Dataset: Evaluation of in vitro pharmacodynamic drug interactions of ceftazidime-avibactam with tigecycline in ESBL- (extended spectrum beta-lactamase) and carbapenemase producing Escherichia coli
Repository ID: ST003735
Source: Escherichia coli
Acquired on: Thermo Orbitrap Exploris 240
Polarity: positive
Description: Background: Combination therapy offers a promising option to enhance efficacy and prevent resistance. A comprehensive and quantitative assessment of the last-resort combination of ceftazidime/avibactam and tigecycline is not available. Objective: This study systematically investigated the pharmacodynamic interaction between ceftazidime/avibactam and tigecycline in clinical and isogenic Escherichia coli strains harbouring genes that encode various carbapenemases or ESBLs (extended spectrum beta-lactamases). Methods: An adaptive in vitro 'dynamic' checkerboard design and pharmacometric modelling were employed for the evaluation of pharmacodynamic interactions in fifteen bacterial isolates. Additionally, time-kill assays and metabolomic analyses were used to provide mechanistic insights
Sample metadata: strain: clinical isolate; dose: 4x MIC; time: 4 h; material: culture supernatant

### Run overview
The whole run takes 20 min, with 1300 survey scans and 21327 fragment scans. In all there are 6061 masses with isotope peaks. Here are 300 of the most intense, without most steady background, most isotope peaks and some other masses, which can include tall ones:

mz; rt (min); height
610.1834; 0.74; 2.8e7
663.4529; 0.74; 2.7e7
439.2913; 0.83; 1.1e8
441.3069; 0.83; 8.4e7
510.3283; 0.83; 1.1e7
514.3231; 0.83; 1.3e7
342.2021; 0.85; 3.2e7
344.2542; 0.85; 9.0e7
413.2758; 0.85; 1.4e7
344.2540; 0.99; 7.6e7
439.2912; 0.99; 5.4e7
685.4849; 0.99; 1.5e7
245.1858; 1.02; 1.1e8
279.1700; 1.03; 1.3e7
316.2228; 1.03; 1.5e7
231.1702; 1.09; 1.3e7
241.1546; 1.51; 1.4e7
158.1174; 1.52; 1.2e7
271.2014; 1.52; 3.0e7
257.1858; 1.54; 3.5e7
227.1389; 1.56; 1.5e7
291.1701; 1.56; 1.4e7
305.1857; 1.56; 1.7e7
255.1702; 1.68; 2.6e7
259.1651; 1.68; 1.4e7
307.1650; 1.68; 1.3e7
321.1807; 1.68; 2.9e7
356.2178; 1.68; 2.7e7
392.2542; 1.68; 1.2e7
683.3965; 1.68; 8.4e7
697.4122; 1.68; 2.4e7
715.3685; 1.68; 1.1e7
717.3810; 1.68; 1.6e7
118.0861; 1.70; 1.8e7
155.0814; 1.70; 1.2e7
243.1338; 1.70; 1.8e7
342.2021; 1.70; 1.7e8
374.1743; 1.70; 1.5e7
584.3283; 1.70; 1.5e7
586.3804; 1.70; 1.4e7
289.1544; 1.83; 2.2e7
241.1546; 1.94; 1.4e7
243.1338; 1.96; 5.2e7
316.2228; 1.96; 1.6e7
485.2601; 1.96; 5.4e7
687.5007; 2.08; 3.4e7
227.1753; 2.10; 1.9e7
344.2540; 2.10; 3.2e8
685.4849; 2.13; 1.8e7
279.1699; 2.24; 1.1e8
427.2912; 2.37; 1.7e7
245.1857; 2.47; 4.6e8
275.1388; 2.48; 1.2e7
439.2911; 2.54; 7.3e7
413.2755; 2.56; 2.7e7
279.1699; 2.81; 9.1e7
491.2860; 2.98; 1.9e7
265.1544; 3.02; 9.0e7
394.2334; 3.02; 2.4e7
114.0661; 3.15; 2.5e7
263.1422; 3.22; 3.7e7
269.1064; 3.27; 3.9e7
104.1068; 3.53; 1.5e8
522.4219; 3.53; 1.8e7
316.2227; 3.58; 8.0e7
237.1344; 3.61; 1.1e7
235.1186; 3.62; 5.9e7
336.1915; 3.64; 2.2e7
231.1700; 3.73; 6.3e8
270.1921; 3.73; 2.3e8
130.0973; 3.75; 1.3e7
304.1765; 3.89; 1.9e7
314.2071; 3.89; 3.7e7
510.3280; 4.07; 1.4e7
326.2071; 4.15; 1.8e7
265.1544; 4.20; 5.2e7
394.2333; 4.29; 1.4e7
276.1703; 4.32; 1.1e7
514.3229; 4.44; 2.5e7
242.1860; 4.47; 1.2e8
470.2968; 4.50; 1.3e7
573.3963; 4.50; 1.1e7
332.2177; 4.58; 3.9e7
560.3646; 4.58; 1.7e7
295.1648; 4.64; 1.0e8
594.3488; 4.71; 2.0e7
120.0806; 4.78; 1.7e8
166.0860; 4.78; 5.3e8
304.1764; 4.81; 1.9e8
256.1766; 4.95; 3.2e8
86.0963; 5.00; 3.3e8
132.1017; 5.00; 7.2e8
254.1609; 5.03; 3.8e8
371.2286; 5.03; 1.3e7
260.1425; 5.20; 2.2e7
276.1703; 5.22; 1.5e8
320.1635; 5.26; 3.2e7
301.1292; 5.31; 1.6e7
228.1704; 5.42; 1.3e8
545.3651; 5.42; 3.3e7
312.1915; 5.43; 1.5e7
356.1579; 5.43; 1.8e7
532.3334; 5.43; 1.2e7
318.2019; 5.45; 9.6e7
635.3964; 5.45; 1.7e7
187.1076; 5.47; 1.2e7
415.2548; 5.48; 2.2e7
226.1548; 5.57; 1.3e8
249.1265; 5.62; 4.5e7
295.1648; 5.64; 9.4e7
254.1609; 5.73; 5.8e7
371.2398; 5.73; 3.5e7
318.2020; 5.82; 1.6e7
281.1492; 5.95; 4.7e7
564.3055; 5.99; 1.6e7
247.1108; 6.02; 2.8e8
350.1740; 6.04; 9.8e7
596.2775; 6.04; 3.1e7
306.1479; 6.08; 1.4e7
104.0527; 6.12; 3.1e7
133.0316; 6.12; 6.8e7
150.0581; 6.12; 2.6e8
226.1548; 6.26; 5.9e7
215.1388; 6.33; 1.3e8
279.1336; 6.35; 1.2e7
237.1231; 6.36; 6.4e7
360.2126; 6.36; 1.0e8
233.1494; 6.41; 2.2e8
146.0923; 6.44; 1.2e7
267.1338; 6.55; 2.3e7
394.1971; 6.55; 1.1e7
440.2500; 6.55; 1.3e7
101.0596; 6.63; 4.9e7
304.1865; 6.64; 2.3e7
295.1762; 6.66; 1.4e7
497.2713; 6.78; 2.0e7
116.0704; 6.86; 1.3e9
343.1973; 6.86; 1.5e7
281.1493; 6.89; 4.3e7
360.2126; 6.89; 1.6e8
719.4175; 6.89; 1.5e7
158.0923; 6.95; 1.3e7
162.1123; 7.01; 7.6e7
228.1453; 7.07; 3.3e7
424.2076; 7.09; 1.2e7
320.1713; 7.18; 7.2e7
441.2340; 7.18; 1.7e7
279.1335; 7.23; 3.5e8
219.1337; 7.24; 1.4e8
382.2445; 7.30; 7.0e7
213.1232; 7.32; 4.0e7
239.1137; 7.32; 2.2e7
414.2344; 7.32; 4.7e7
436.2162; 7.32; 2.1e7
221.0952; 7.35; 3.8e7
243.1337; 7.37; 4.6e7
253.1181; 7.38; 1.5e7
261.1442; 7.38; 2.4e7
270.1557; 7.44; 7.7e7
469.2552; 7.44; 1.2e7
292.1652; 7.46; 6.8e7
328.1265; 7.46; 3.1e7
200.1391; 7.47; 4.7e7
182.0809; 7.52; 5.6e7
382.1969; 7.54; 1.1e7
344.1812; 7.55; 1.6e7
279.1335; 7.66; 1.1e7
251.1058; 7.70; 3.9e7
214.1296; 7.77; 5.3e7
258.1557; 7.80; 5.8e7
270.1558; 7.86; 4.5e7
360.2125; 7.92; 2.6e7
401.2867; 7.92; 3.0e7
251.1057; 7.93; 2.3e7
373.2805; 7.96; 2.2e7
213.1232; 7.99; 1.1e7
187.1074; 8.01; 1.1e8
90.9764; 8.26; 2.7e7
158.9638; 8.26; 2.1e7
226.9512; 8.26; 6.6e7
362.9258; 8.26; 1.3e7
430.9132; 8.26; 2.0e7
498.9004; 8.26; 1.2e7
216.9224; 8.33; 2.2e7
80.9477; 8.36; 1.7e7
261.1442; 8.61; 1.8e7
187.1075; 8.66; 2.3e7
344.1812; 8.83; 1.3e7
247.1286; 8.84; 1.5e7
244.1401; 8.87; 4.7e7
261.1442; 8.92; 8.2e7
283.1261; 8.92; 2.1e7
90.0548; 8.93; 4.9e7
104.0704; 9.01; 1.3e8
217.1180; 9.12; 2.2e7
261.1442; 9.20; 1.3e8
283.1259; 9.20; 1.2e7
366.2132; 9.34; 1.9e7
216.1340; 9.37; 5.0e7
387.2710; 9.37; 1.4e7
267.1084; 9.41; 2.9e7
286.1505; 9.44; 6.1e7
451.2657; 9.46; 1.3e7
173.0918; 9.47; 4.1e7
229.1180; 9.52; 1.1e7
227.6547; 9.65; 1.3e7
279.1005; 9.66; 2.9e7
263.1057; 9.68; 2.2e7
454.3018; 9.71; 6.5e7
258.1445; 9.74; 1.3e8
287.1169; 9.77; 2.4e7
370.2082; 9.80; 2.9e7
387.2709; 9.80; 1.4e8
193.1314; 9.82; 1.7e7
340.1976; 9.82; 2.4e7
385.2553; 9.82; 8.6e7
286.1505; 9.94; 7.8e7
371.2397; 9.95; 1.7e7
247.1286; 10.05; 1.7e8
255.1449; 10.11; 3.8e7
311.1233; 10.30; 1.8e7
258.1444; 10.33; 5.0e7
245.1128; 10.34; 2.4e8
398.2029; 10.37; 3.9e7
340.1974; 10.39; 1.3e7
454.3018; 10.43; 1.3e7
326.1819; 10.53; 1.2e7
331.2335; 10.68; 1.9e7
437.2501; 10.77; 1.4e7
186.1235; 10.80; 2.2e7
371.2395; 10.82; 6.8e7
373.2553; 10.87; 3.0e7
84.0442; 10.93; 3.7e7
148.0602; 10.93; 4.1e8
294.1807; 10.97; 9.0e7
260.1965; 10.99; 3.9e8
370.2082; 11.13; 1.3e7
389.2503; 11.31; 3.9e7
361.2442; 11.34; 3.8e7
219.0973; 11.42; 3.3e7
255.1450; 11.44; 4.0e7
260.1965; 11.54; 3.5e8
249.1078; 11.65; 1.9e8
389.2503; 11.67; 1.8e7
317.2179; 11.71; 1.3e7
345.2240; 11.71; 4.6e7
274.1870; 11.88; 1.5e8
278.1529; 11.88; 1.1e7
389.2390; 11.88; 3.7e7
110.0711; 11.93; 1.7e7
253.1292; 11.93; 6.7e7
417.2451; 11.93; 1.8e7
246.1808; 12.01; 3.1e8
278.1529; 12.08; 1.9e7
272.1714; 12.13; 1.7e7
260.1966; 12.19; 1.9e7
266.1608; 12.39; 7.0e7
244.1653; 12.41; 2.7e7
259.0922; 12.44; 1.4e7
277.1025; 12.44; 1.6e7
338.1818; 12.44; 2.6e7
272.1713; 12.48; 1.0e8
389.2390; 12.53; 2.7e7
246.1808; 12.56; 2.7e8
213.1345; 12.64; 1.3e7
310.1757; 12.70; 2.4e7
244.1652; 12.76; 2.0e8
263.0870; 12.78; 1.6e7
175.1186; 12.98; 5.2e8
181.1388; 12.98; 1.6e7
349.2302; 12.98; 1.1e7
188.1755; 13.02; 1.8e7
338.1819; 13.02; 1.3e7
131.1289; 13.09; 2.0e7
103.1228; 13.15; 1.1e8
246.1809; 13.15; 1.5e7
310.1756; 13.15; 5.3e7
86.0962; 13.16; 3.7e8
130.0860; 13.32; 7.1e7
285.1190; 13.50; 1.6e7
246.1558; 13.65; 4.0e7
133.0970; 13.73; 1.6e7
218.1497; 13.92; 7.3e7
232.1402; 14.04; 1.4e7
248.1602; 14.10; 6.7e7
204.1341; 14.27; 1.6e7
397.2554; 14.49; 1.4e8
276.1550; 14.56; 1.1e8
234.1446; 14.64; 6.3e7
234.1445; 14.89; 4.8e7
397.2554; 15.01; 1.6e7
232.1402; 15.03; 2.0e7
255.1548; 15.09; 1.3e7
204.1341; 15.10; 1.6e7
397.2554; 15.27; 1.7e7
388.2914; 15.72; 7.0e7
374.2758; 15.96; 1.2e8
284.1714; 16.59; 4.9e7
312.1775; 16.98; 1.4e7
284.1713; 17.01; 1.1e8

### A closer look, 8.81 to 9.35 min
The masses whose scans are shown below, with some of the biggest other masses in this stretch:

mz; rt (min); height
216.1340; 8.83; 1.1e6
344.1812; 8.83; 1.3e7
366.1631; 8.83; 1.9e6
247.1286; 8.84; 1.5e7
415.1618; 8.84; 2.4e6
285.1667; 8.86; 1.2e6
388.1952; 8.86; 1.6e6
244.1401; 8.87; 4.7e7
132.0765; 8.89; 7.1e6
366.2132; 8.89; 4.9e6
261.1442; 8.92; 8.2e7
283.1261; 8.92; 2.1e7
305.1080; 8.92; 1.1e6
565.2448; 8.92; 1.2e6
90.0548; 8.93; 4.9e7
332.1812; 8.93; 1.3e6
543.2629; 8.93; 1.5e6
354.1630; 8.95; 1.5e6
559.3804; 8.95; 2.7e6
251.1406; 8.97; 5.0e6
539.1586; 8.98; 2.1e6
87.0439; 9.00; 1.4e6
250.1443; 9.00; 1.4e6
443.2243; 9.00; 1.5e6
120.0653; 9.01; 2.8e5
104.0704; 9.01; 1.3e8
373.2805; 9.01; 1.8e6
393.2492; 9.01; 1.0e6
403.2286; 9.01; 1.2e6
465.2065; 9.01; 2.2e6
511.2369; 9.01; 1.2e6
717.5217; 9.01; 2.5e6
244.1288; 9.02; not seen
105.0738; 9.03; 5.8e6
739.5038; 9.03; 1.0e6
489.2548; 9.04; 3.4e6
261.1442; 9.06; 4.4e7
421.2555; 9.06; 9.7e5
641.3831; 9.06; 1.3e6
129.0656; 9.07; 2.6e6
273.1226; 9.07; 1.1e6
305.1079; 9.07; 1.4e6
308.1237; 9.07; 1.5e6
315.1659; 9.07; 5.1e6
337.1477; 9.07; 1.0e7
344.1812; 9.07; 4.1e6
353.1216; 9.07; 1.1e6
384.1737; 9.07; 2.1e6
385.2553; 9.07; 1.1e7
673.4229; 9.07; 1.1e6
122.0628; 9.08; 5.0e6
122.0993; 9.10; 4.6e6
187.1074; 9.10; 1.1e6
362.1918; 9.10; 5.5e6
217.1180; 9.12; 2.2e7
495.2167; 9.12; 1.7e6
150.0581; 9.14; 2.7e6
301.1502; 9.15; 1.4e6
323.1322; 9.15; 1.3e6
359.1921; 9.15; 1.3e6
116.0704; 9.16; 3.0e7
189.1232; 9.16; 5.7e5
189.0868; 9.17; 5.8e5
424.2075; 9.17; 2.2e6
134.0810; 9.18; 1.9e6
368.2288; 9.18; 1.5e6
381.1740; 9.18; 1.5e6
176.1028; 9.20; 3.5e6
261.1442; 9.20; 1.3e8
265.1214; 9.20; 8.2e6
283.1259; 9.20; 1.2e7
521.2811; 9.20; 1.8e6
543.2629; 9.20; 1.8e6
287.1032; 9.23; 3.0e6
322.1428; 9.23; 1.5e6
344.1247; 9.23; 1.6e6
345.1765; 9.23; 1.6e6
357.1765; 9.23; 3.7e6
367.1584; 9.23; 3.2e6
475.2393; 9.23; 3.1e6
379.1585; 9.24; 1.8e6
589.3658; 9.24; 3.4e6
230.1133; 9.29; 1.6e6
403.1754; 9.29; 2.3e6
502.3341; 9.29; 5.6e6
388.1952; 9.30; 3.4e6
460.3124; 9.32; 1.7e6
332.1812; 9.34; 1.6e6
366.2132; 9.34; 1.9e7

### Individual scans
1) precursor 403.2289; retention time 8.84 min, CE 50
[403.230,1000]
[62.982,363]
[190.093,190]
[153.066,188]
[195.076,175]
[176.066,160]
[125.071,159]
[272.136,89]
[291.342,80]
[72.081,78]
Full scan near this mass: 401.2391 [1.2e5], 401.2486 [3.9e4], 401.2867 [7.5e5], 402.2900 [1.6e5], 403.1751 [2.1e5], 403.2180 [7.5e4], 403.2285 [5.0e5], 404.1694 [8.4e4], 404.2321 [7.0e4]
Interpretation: By mass alone: 125.071 C6H9N2O+, 72.081 C4H10N+.

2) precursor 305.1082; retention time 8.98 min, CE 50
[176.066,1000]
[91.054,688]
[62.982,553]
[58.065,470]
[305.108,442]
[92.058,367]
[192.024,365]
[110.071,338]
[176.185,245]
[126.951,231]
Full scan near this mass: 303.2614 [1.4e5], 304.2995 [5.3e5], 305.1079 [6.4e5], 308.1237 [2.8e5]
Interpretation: Losses from the precursor: C5H7NO3 to 176.066. By mass alone: 110.071 C5H8N3+, 91.054 C7H7+, 58.065 C3H8N+.

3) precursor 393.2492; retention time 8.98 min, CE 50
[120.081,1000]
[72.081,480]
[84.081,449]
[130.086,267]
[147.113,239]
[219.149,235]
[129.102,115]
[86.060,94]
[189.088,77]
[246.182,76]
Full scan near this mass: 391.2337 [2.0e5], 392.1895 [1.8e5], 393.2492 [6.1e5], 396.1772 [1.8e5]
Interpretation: Tentatively valylphenylalanyllysine, CC(C)C(N)C(=O)NC(Cc1ccccc1)C(=O)NC(CCCCN)C(=O)O or a related isomer (C20H32N4O4, [M+H]+). Likely class: Polypeptides.
Peaks: 72.081 C4H10N+ | 84.081 C5H10N+ | 86.060 C4H8NO+ | 120.081 C8H10N+ | 129.102 C6H13N2O+ | 130.086 C6H12NO2+ | 147.113 C6H15N2O2+ | 219.149 C13H19N2O+ | 246.182 C11H24N3O3+

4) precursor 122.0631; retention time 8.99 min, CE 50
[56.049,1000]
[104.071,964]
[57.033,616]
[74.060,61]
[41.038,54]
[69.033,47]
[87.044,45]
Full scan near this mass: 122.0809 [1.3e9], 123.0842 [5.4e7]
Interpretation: Tentative composition C4H12NOS+. Another ion of the same compound would help confirm this. The spectrum may be mixed.
Peaks: 41.038 C3H5+ | 56.049 C3H6N+ | 57.033 C3H5O+ | 74.060 C3H8NO+

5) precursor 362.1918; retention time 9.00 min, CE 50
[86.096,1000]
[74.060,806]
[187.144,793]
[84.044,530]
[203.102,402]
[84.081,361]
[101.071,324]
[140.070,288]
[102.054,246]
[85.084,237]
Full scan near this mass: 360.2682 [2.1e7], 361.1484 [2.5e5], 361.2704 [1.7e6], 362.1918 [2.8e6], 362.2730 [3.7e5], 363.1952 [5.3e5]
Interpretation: Tentatively Thr-Glu-Ile, CCC(C)C(NC(=O)C(CCC(=O)O)NC(=O)C(N)C(C)O)C(=O)O or a related isomer (C15H27N3O7, [M+H]+).
Peaks: 74.060 C3H8NO+ | 84.044 C4H6NO+ | 84.081 C5H10N+ | 86.096 C5H12N+ | 101.071 C4H9N2O+ | 102.054 C4H8NO2+ | 140.070 C7H10NO2+ | 187.144 C9H19N2O2+ | 203.102 C8H15N2O4+
Candidates for C15H27N3O7 [M+H]+, with the chance of each: Thr-Glu-Ile, CCC(C)C(NC(=O)C(CCC(=O)O)NC(=O)C(N)C(C)O)C(=O)O 17% | Thr-Ile-Glu, CCC(C)C(NC(=O)C(N)C(C)O)C(=O)NC(CCC(=O)O)C(=O)O 3% | something else 80%

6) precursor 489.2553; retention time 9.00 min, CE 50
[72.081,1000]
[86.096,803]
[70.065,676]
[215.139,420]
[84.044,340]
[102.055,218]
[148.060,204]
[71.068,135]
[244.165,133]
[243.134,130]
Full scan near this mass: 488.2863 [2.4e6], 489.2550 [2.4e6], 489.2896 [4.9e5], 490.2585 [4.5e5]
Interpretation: The ion is C21H37N4O9+.
Peaks: 70.065 C4H8N+ | 72.081 C4H10N+ | 84.044 C4H6NO+ | 86.096 C5H12N+ | 102.055 C4H8NO2+ | 148.060 C5H10NO4+ | 215.139 C10H19N2O3+ | 243.134 C11H19N2O4+ | 244.165 C11H22N3O3+

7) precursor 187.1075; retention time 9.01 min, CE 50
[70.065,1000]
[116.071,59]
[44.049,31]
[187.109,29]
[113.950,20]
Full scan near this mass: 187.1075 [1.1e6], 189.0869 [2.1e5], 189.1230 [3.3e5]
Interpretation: Tentatively Alanyl-proline, CC(N)C(=O)N1CCCC1C(=O)O or a related isomer (C8H14N2O3, [M+H]+). Likely class: Carboxylic acids and derivatives.
Peaks: 70.065 C4H8N+ | 116.071 C5H10NO2+ | 187.109 C8H15N2O3+ (precursor)

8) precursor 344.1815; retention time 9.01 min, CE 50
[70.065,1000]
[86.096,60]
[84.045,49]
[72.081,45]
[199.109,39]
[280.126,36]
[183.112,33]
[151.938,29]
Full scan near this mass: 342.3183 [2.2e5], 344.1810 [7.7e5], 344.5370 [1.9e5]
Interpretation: Tentatively Pro-Glu-Val, CC(C)C(NC(=O)C(CCC(=O)O)NC(=O)C1CCCN1)C(=O)O or a related isomer (C15H25N3O6, [M+H]+).
Peaks: 70.065 C4H8N+ | 72.081 C4H10N+ | 84.045 C4H6NO+ | 86.096 C5H12N+
Candidates for C15H25N3O6 [M+H]+, with the chance of each: Pro-Glu-Val, CC(C)C(NC(=O)C(CCC(=O)O)NC(=O)C1CCCN1)C(=O)O 44% | something else 56%

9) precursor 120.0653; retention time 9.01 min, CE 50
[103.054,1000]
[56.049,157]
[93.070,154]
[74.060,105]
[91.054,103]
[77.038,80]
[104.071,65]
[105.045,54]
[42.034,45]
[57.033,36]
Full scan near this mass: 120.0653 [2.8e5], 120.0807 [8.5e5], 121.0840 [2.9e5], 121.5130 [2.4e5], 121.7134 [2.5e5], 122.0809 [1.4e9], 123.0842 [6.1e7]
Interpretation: The ion is C4H10NO3+. The spectrum may be mixed.

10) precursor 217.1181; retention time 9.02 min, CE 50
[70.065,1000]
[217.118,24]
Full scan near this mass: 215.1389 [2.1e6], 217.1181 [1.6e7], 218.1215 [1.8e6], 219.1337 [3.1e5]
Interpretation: Likely formula C9H16N2O4 ([M+H]+, ion C9H17N2O4+). Likely class: Carboxylic acids and derivatives. A better scan would help confirm this.
Peaks: 70.065 C4H8N+ | 217.118 C9H17N2O4+ (precursor)
Candidates for C9H16N2O4 [M+H]+, with the chance of each: prolylthreonine, CC(O)C(NC(=O)C1CCCN1)C(=O)O 40% | something else 60%

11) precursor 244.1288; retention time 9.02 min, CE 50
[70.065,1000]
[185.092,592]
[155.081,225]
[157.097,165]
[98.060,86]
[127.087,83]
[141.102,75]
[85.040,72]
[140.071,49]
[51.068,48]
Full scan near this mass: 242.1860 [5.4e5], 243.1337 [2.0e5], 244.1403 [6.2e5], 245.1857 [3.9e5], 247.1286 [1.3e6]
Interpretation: Tentative composition C10H18N3O4+.
Peaks: 70.065 C4H8N+ | 85.040 C3H5N2O+ | 98.060 C5H8NO+ | 127.087 C6H11N2O+ | 140.071 C7H10NO2+ | 141.102 C7H13N2O+ | 155.081 C7H11N2O2+ | 157.097 C7H13N2O2+ | 185.092 C8H13N2O3+

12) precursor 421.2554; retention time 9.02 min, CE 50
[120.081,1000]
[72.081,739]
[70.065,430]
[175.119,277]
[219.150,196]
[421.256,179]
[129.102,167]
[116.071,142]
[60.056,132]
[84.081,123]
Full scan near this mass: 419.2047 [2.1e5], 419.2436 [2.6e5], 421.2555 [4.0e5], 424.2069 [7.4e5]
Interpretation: Tentatively Val-Phe-Arg, CC(C)C(N)C(=O)NC(Cc1ccccc1)C(=O)NC(CCCN=C(N)N)C(=O)O or a related isomer (C20H32N6O4, [M+H]+). Likely class: Polypeptides.
Peaks: 70.065 C4H8N+ | 72.081 C4H10N+ | 84.081 C5H10N+ | 116.071 C5H10NO2+ | 120.081 C8H10N+ | 129.102 C6H13N2O+ | 175.119 C6H15N4O2+ | 219.150 C13H19N2O+ | 421.256 C20H33N6O4+ (precursor)

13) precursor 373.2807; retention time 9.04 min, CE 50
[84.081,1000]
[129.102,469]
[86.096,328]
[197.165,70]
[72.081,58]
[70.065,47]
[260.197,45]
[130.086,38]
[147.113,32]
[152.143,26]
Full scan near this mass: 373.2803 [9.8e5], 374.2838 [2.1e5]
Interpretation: Tentatively Leu-Lys-Leu, CC(C)CC(N)C(=O)NC(CCCCN)C(=O)NC(CC(C)C)C(=O)O or a related isomer (C18H36N4O4, [M+H]+). Likely class: Polypeptides.
Peaks: 70.065 C4H8N+ | 72.081 C4H10N+ | 84.081 C5H10N+ | 86.096 C5H12N+ | 129.102 C6H13N2O+ | 197.165 C11H21N2O+ | 260.197 C12H26N3O3+

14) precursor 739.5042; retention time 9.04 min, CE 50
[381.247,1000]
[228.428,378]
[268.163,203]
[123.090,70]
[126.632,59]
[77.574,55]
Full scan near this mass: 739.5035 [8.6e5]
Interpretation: Likely formula C17H34N4O4 ([2M+Na]+, ion C34H68N8NaO8+). Another ion of the same compound would help confirm this.
Peaks: 123.090 C5H12N2Na+ | 268.163 C11H23N3NaO3+ | 381.247 C17H34N4NaO4+

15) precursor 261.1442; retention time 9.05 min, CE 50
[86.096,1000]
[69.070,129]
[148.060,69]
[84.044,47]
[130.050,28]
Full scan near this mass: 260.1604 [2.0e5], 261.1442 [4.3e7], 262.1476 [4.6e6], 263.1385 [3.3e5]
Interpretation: [M+H]+ of C11H20N2O5. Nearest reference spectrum Leu-Glu, CC(C)CC(N)C(=O)NC(CCC(=O)O)C(=O)O; the fit is partial, so an isomer is as likely. The spectrum does not separate it from Isoleucylglutamate (CCC(C)C(N)C(=O)NC(CCC(=O)O)C(=O)O). Belongs to Carboxylic acids and derivatives.
Peaks: 69.070 C5H9+ | 84.044 C4H6NO+ | 86.096 C5H12N+ | 130.050 C5H8NO3+ | 148.060 C5H10NO4+

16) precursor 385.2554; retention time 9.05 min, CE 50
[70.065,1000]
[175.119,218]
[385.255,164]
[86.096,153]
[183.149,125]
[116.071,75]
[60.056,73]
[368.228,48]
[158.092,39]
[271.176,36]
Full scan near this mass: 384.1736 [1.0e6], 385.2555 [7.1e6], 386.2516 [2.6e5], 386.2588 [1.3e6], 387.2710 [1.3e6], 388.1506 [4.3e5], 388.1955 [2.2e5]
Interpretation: Likely formula C17H32N6O4 ([M+H]+, ion C17H33N6O4+). Likely class: Polypeptides.
Peaks: 70.065 C4H8N+ | 86.096 C5H12N+ | 116.071 C5H10NO2+ | 175.119 C6H15N4O2+ | 183.149 C10H19N2O+ | 385.255 C17H33N6O4+ (precursor)
Candidates for C17H32N6O4 [M+H]+, with the chance of each: prolylisoleucylarginine, CCC(C)C(NC(=O)C1CCCN1)C(=O)NC(CCCN=C(N)N)C(=O)O 34% | Pro-Leu-Arg, CC(C)CC(NC(=O)C1CCCN1)C(=O)NC(CCCN=C(N)N)C(=O)O 5% | something else 61%

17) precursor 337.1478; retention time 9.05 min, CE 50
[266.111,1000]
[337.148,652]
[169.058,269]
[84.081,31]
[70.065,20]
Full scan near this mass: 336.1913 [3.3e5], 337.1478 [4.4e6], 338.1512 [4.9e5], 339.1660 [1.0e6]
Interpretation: Likely formula C13H22N4O5 ([M+Na]+, ion C13H22N4NaO5+).
Peaks: 169.058 C5H10N2NaO3+ | 266.111 C10H17N3NaO4+ | 337.148 C13H22N4NaO5+ (precursor)
Candidates for C13H22N4O5 [M+Na]+, with the chance of each: CC(NC(=O)C1CCCN1C(=O)C(C)NC(=O)CN)C(=O)O 22% | CC(N)C(=O)NCC(=O)N1CCCC1C(=O)NC(C)C(=O)O (in silico) 4% | something else 74%

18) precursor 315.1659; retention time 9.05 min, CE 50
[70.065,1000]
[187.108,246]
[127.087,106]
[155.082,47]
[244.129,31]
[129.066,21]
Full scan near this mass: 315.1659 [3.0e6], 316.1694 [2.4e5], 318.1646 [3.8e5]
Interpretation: Elutes with scan 17, and together they fit one molecule, C13H22N4O5, as [M+Na]+ there and [M+H]+ here. So this ion is probably C13H23N4O5+.
Peaks: 70.065 C4H8N+ | 127.087 C6H11N2O+ | 155.082 C7H11N2O2+ | 187.108 C8H15N2O3+
Candidates for C13H22N4O5 [M+H]+, with the chance of each: CC(N)C(=O)NCC(=O)N1CCCC1C(=O)NC(C)C(=O)O (in silico) 21% | something else 79%

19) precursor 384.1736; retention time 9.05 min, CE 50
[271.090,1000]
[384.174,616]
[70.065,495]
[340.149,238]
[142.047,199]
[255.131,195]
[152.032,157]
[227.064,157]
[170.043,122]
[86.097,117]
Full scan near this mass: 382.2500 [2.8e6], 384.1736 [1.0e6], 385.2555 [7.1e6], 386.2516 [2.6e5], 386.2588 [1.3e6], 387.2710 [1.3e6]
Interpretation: Elutes with scan 5, and together they fit one molecule, C15H27N3O7, as [M+H]+ there and [M+Na]+ here. Going by this scan only: Tentatively Thr-Ile-Glu, CCC(C)C(NC(=O)C(N)C(C)O)C(=O)NC(CCC(=O)O)C(=O)O or a related isomer (C15H27N3O7, [M+Na]+).
Peaks: 70.065 C4H8N+ | 86.097 C5H12N+ | 142.047 C4H9NNaO3+ | 152.032 C5H7NNaO3+ | 170.043 C5H9NNaO4+ | 227.064 C7H12N2NaO5+ | 255.131 C10H20N2NaO4+ | 271.090 C9H16N2NaO6+ | 384.174 C15H27N3NaO7+ (precursor)

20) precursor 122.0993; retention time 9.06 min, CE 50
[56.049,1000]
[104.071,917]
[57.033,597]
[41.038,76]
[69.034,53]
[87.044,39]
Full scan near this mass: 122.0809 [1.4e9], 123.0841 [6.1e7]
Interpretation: No annotation. The spectrum may be mixed.

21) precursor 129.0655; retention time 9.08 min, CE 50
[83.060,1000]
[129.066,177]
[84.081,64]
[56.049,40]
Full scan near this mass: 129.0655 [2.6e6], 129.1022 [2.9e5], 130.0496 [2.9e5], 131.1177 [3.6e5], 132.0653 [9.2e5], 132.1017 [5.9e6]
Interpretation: Likely formula C5H8N2O2 ([M+H]+, ion C5H9N2O2+). Likely class: Carboxylic acids and derivatives.
Peaks: 83.060 C4H7N2+ | 129.066 C5H9N2O2+ (precursor)
Candidates for C5H8N2O2 [M+H]+, with the chance of each: 1,4,5,6-tetrahydropyridazine-6-carboxylic acid, O=C(O)C1CCC=NN1 15% | 2-Amino-4-cyanobutanoic acid, N#CCCC(N)C(=O)O 6% | 3-methyl-4,5-dihydro-1H-pyrazole-5-carboxylic acid, CC1=NNC(C(=O)O)C1 4% | 1,4,5,6-tetrahydropyrimidine-6-carboxylic acid, O=C(O)C1CCN=CN1 4% | something else 71%

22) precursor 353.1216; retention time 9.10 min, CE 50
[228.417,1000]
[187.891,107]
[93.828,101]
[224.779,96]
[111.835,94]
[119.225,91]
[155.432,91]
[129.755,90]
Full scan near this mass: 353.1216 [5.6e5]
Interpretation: Appears at about the same time as scan 17, and together they fit one molecule, C13H22N4O5, as [M+Na]+ there and [M+K]+ here. So this ion is probably C13H22KN4O5+.

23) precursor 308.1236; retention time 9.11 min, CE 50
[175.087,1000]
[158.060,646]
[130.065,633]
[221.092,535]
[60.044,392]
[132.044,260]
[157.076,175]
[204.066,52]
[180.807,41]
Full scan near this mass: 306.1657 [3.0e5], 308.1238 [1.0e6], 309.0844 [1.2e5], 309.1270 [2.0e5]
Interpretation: The ion is C14H18N3O5+. Likely class: Carboxylic acids and derivatives.
Peaks: 60.044 C2H6NO+ | 130.065 C9H8N+ | 132.044 C8H6NO+ | 157.076 C10H9N2+ | 158.060 C10H8NO+ | 175.087 C10H11N2O+ | 221.092 C11H13N2O3+

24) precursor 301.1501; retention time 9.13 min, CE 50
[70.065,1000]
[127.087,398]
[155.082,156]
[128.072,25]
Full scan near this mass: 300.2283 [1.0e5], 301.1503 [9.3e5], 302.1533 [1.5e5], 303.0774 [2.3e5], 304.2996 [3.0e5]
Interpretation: Likely formula C12H20N4O5 ([M+H]+, ion C12H21N4O5+). Likely class: Polypeptides.
Peaks: 70.065 C4H8N+ | 127.087 C6H11N2O+ | 155.082 C7H11N2O2+
Candidates for C12H20N4O5 [M+H]+, with the chance of each: CC(NC(=O)C1CCCN1C(=O)CN)C(=O)NCC(=O)O (in silico) 14% | something else 86%

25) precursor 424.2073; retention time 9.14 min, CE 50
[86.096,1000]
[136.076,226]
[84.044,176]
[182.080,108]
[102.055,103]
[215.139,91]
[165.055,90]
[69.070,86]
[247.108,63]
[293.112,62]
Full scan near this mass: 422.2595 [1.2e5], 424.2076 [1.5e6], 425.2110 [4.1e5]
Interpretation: Likely formula C20H29N3O7 ([M+H]+, ion C20H30N3O7+). Likely class: Polypeptides.
Peaks: 69.070 C5H9+ | 84.044 C4H6NO+ | 86.096 C5H12N+ | 102.055 C4H8NO2+ | 136.076 C8H10NO+ | 165.055 C9H9O3+ | 182.080 C9H12NO3+ | 215.139 C10H19N2O3+ | 247.108 C13H15N2O3+ | 293.112 C14H17N2O5+
Candidates for C20H29N3O7 [M+H]+, with the chance of each: Ile-Glu-Tyr, CCC(C)C(N)C(=O)NC(CCC(=O)O)C(=O)NC(Cc1ccc(O)cc1)C(=O)O 53% | Leu-Glu-Tyr, CC(C)CC(N)C(=O)NC(CCC(=O)O)C(=O)NC(Cc1ccc(O)cc1)C(=O)O 5% | something else 42%

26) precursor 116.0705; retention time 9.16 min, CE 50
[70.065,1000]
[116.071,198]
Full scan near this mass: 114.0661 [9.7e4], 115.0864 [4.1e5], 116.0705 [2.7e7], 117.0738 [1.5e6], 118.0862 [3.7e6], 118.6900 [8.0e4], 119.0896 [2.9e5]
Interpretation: The ion is C5H10NO2+. Likely class: Carboxylic acids and derivatives. May be an in-source fragment.
Peaks: 70.065 C4H8N+ | 116.071 C5H10NO2+ (precursor)

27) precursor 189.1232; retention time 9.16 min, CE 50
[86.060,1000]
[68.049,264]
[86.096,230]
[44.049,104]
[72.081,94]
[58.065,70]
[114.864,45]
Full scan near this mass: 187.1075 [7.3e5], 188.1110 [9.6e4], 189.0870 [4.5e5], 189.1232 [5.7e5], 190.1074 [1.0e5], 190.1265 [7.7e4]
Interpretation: Likely formula C8H16N2O3 ([M+H]+, ion C8H17N2O3+). Likely class: Carboxylic acids and derivatives.
Peaks: 44.049 C2H6N+ | 58.065 C3H8N+ | 68.049 C4H6N+ | 72.081 C4H10N+ | 86.060 C4H8NO+ | 86.096 C5H12N+

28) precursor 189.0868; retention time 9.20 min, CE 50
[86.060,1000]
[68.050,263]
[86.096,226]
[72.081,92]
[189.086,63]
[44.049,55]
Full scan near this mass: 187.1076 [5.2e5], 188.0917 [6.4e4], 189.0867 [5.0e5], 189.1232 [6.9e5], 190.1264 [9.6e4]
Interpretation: Likely formula C7H12N2O4 ([M+H]+, ion C7H13N2O4+). Likely class: Carboxylic acids and derivatives.
Peaks: 44.049 C2H6N+ | 68.050 C4H6N+ | 72.081 C4H10N+ | 86.060 C4H8NO+ | 86.096 C5H12N+ | 189.086 C7H13N2O4+ (precursor)
Candidates for C7H12N2O4 [M+H]+, with the chance of each: O=C(O)CNC(=O)C1CC(O)CN1 29% | something else 71%

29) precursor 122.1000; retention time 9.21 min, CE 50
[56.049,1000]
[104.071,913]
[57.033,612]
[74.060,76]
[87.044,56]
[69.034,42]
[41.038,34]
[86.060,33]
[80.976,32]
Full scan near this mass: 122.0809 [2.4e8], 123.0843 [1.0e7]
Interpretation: Unknown. The spectrum may be mixed.

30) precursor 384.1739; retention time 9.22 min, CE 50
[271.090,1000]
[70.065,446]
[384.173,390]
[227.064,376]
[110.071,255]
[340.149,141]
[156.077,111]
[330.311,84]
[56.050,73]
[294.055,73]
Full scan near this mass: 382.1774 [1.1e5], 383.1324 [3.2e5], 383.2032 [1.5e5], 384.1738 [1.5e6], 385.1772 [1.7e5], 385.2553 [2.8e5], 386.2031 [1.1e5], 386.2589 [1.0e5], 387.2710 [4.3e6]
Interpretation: This mass peaks at the same time as that of scan 5, and the two masses fit one molecule, C15H27N3O7, as [M+H]+ there and [M+Na]+ here. The ion is then C15H27N3NaO7+.
Peaks: 56.050 C3H6N+ | 70.065 C4H8N+ | 110.071 C5H8N3+ | 156.077 C6H10N3O2+ | 227.064 C7H12N2NaO5+ | 271.090 C9H16N2NaO6+ | 384.173 C15H27N3NaO7+ (precursor)

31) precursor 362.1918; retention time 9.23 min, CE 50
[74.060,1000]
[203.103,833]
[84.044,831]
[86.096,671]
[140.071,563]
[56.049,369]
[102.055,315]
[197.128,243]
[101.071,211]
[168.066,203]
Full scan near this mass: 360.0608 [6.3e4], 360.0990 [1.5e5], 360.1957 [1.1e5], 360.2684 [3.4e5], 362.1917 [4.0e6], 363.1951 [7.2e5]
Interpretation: Tentatively Thr-Glu-Ile, CCC(C)C(NC(=O)C(CCC(=O)O)NC(=O)C(N)C(C)O)C(=O)O or a related isomer (C15H27N3O7, [M+H]+).
Peaks: 56.049 C3H6N+ | 74.060 C3H8NO+ | 84.044 C4H6NO+ | 86.096 C5H12N+ | 101.071 C4H9N2O+ | 102.055 C4H8NO2+ | 140.071 C7H10NO2+ | 168.066 C8H10NO3+ | 197.128 C10H17N2O2+ | 203.103 C8H15N2O4+
Candidates for C15H27N3O7 [M+H]+, with the chance of each: Thr-Glu-Ile, CCC(C)C(NC(=O)C(CCC(=O)O)NC(=O)C(N)C(C)O)C(=O)O 17% | Thr-Ile-Glu, CCC(C)C(NC(=O)C(N)C(C)O)C(=O)NC(CCC(=O)O)C(=O)O 3% | something else 80%

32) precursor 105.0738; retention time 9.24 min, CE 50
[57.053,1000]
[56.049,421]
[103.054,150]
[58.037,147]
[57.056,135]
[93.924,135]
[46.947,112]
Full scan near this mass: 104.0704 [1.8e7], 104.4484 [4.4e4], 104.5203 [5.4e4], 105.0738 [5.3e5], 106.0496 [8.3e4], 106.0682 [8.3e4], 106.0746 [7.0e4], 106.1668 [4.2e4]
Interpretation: The ion is C4H10NO2+. What was isolated is the M+1 isotope of that ion.

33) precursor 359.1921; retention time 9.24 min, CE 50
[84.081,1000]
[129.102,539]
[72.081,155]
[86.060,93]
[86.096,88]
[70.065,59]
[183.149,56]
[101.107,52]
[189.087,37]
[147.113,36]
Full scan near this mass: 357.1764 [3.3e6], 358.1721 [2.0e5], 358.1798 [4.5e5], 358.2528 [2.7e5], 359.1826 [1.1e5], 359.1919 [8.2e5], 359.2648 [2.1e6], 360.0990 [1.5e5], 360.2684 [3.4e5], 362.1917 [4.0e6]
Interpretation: Likely formula C15H26N4O6 ([M+H]+, ion C15H27N4O6+). The spectrum may be mixed.
Peaks: 70.065 C4H8N+ | 72.081 C4H10N+ | 84.081 C5H10N+ | 86.060 C4H8NO+ | 86.096 C5H12N+ | 101.107 C5H13N2+ | 129.102 C6H13N2O+ | 183.149 C10H19N2O+

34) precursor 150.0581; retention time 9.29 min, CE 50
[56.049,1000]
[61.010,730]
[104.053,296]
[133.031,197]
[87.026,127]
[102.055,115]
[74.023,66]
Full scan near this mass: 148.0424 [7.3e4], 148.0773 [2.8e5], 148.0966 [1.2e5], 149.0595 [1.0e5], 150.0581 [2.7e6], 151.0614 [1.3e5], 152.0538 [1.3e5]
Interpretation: Neutral formula C5H11NO2S ([M+H]+); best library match Methionine, SMILES CSCCC(N)C(=O)O. Class: Carboxylic acids and derivatives.
Peaks: 56.049 C3H6N+ | 61.010 C2H5S+ | 74.023 C2H4NO2+ | 87.026 C4H7S+ | 102.055 C4H8NO2+ | 104.053 C4H10NS+ | 133.031 C5H9O2S+

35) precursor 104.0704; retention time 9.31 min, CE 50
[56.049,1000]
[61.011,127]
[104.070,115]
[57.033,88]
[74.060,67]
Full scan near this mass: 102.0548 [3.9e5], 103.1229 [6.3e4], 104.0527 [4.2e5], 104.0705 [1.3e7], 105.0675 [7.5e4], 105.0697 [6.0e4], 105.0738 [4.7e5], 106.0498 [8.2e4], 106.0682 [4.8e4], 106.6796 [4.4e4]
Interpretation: The ion is C4H10NO2+.
Peaks: 56.049 C3H6N+ | 57.033 C3H5O+ | 74.060 C3H8NO+ | 104.070 C4H10NO2+ (precursor)

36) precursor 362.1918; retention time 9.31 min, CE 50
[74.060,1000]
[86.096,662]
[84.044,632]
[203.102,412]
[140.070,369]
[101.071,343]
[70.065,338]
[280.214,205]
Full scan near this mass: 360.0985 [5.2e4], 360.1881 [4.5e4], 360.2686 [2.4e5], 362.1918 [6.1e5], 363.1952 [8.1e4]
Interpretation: Tentatively Thr-Glu-Ile, CCC(C)C(NC(=O)C(CCC(=O)O)NC(=O)C(N)C(C)O)C(=O)O or a related isomer (C15H27N3O7, [M+H]+).
Peaks: 70.065 C4H8N+ | 74.060 C3H8NO+ | 84.044 C4H6NO+ | 86.096 C5H12N+ | 101.071 C4H9N2O+ | 140.070 C7H10NO2+ | 203.102 C8H15N2O4+

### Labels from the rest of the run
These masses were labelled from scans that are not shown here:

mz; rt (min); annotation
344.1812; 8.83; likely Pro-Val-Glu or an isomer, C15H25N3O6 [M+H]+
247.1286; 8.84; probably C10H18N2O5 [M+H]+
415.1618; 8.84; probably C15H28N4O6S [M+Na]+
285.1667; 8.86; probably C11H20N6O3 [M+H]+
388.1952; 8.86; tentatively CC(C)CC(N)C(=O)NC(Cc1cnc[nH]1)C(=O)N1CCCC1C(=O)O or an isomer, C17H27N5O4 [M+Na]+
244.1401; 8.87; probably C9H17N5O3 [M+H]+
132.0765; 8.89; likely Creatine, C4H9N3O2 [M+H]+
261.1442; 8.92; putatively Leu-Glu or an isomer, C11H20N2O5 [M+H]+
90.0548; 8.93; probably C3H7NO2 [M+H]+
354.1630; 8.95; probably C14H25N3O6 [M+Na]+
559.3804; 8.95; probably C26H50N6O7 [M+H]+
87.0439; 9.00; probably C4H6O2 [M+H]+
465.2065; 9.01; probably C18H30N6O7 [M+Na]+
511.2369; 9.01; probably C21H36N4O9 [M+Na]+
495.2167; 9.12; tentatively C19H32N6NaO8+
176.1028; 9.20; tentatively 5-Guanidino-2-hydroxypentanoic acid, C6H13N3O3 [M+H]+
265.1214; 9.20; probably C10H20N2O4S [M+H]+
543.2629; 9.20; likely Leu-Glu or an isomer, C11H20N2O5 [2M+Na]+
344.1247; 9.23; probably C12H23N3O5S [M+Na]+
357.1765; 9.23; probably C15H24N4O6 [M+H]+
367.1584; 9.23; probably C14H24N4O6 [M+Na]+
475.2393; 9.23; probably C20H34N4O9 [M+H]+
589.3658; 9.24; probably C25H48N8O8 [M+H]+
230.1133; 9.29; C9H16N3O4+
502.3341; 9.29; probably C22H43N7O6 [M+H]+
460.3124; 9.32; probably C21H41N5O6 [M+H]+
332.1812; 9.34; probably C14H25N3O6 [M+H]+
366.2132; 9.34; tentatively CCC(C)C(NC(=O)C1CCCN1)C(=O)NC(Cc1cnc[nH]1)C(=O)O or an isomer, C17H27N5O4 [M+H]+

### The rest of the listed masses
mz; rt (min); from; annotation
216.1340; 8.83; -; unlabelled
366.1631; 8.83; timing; probably [M+Na]+ of the molecule that gives 344.1812 (likely Pro-Val-Glu or an isomer)
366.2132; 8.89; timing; probably [M+H]+ of the molecule that gives 388.1952 (C17H27N5O4)
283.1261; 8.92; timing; probably [M+Na]+ of the molecule that gives 261.1442 (putatively Leu-Glu or an isomer)
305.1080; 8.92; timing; probably [M+2Na-H]+ of the molecule that gives 261.1442 (putatively Leu-Glu or an isomer)
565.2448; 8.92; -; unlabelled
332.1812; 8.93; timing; probably [M+H]+ of the molecule that gives 354.1630 (C14H25N3O6)
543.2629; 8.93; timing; probably [2M+Na]+ of the molecule that gives 261.1442 (putatively Leu-Glu or an isomer)
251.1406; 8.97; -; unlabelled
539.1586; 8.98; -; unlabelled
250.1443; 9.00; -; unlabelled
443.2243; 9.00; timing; probably [M+H]+ of the molecule that gives 465.2065 (C18H30N6O7)
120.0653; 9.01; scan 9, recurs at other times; probably C4H10NO3+ (the spectrum may be mixed) (perhaps background, or a peak's tail)
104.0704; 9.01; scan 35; C4H10NO2+
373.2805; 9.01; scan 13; tentatively Leu-Lys-Leu or an isomer, C18H36N4O4 [M+H]+
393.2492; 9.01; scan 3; tentatively valylphenylalanyllysine or an isomer, C20H32N4O4 [M+H]+
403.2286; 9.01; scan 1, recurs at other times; unlabelled (perhaps background, or a peak's tail)
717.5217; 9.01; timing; probably [2M+H]+ of the molecule that gives 739.5038 (C17H34N4O4)
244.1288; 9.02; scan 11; tentatively C10H18N3O4+ (not in the survey scan, so doubtful)
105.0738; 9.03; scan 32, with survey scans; probably an isotope peak of 104.0704
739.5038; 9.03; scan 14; probably C17H34N4O4 [2M+Na]+
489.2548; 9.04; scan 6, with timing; probably [M+H]+ of the molecule that gives 511.2369 (C21H36N4O9)
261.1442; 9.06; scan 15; tentatively Leu-Glu or an isomer, C11H20N2O5 [M+H]+
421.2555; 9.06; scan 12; tentatively Val-Phe-Arg or an isomer, C20H32N6O4 [M+H]+
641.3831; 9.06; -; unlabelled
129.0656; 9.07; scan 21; probably C5H8N2O2 [M+H]+
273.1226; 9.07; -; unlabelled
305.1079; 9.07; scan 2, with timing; probably [M+2Na-H]+ of the molecule that gives 261.1442 (tentatively Leu-Glu or an isomer)
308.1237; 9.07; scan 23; C14H18N3O5+
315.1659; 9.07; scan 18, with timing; probably [M+H]+ of the molecule that gives 337.1477 (C13H22N4O5)
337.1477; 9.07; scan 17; probably C13H22N4O5 [M+Na]+
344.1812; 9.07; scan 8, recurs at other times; tentatively Pro-Glu-Val or an isomer, C15H25N3O6 [M+H]+ (perhaps background, or a peak's tail)
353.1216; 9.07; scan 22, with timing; probably [M+K]+ of the molecule that gives 337.1477 (C13H22N4O5)
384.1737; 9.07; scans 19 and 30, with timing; tentatively Thr-Ile-Glu or an isomer, C15H27N3O7 [M+Na]+, though it may just be [M+Na]+ of the molecule that gives 362.1918 (tentatively Thr-Glu-Ile or an isomer)
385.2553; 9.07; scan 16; probably C17H32N6O4 [M+H]+
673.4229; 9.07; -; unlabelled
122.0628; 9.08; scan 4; tentatively C4H12NOS+ (the spectrum may be mixed)
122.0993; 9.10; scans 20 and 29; unlabelled
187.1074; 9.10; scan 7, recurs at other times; tentatively Alanyl-proline or an isomer, C8H14N2O3 [M+H]+ (perhaps background, or a peak's tail)
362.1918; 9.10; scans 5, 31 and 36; tentatively Thr-Glu-Ile or an isomer, C15H27N3O7 [M+H]+
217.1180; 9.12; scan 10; probably C9H16N2O4 [M+H]+
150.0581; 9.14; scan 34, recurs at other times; putatively Methionine, C5H11NO2S [M+H]+ (perhaps background, or a peak's tail)
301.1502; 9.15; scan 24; probably C12H20N4O5 [M+H]+
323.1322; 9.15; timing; probably [M+Na]+ of the molecule that gives 301.1502 (C12H20N4O5)
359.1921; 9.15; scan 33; probably C15H26N4O6 [M+H]+ (the spectrum may be mixed)
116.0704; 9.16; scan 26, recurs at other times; C5H10NO2+ (perhaps background, or a peak's tail)
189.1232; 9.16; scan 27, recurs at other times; probably C8H16N2O3 [M+H]+ (perhaps background, or a peak's tail)
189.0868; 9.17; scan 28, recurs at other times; probably C7H12N2O4 [M+H]+ (perhaps background, or a peak's tail)
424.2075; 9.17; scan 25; probably C20H29N3O7 [M+H]+
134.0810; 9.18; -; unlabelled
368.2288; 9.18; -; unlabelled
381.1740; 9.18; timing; probably [M+Na]+ of the molecule that gives 359.1921 (C15H26N4O6)
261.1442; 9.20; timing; probably [M+H]+ of the molecule that gives 543.2629 (likely Leu-Glu or an isomer)
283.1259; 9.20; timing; probably [M+Na]+ of the molecule that gives 543.2629 (likely Leu-Glu or an isomer)
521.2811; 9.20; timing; probably [2M+H]+ of the molecule that gives 543.2629 (likely Leu-Glu or an isomer)
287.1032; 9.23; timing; probably [M+Na]+ of the molecule that gives 265.1214 (C10H20N2O4S)
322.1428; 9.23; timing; probably [M+H]+ of the molecule that gives 344.1247 (C12H23N3O5S)
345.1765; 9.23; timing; probably [M+H]+ of the molecule that gives 367.1584 (C14H24N4O6)
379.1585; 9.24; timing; probably [M+Na]+ of the molecule that gives 357.1765 (C15H24N4O6)
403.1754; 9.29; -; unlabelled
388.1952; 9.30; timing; probably [M+Na]+ of the molecule that gives 366.2132 (C17H27N5O4)

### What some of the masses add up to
- At 8.83 min, 2 masses probably come from one molecule, likely Pro-Val-Glu or an isomer (C15H25N3O6): 344.1812 [M+H]+ and 366.1631 [M+Na]+.
- At 8.86 min, 2 masses probably come from one molecule, tentatively CC(C)CC(N)C(=O)NC(Cc1cnc[nH]1)C(=O)N1CCCC1C(=O)O or an isomer (C17H27N5O4): 388.1952 [M+Na]+ and 366.2132 [M+H]+.
- At 8.92 min, 4 masses probably come from one molecule, putatively Leu-Glu or an isomer (C11H20N2O5): 261.1442 [M+H]+, 283.1261 [M+Na]+, 305.1080 [M+2Na-H]+ and 543.2629 [2M+Na]+.
- At 8.95 min, 2 masses probably come from one molecule, C14H25N3O6: 354.1630 [M+Na]+ and 332.1812 [M+H]+.
- At 9.01 min, 2 masses probably come from one molecule, C18H30N6O7: 465.2065 [M+Na]+ and 443.2243 [M+H]+.
- At 9.01 min, 2 masses probably come from one molecule, C21H36N4O9: 511.2369 [M+Na]+ and 489.2548 [M+H]+.
- At 9.03 min, 2 masses probably come from one molecule, C17H34N4O4: 739.5038 [2M+Na]+ and 717.5217 [2M+H]+.
- At 9.06 min, 2 masses probably come from one molecule, tentatively Leu-Glu or an isomer (C11H20N2O5): 261.1442 [M+H]+ and 305.1079 [M+2Na-H]+.
- At 9.07 min, 3 masses probably come from one molecule, C13H22N4O5: 337.1477 [M+Na]+, 315.1659 [M+H]+ and 353.1216 [M+K]+.
- At 9.15 min, 2 masses probably come from one molecule, C12H20N4O5: 301.1502 [M+H]+ and 323.1322 [M+Na]+.
- At 9.15 min, 2 masses probably come from one molecule, C15H26N4O6: 359.1921 [M+H]+ and 381.1740 [M+Na]+.
- At 9.20 min, 4 masses probably come from one molecule, likely Leu-Glu or an isomer (C11H20N2O5): 543.2629 [2M+Na]+, 261.1442 [M+H]+, 283.1259 [M+Na]+ and 521.2811 [2M+H]+.
- At 9.20 min, 2 masses probably come from one molecule, C10H20N2O4S: 265.1214 [M+H]+ and 287.1032 [M+Na]+.
- At 9.23 min, 2 masses probably come from one molecule, C15H24N4O6: 357.1765 [M+H]+ and 379.1585 [M+Na]+.
- At 9.23 min, 2 masses probably come from one molecule, C14H24N4O6: 367.1584 [M+Na]+ and 345.1765 [M+H]+.
- At 9.23 min, 2 masses probably come from one molecule, C12H23N3O5S: 344.1247 [M+Na]+ and 322.1428 [M+H]+.
- At 9.34 min, 2 masses probably come from one molecule, tentatively CCC(C)C(NC(=O)C1CCCN1)C(=O)NC(Cc1cnc[nH]1)C(=O)O or an isomer (C17H27N5O4): 366.2132 [M+H]+ and 388.1952 [M+Na]+.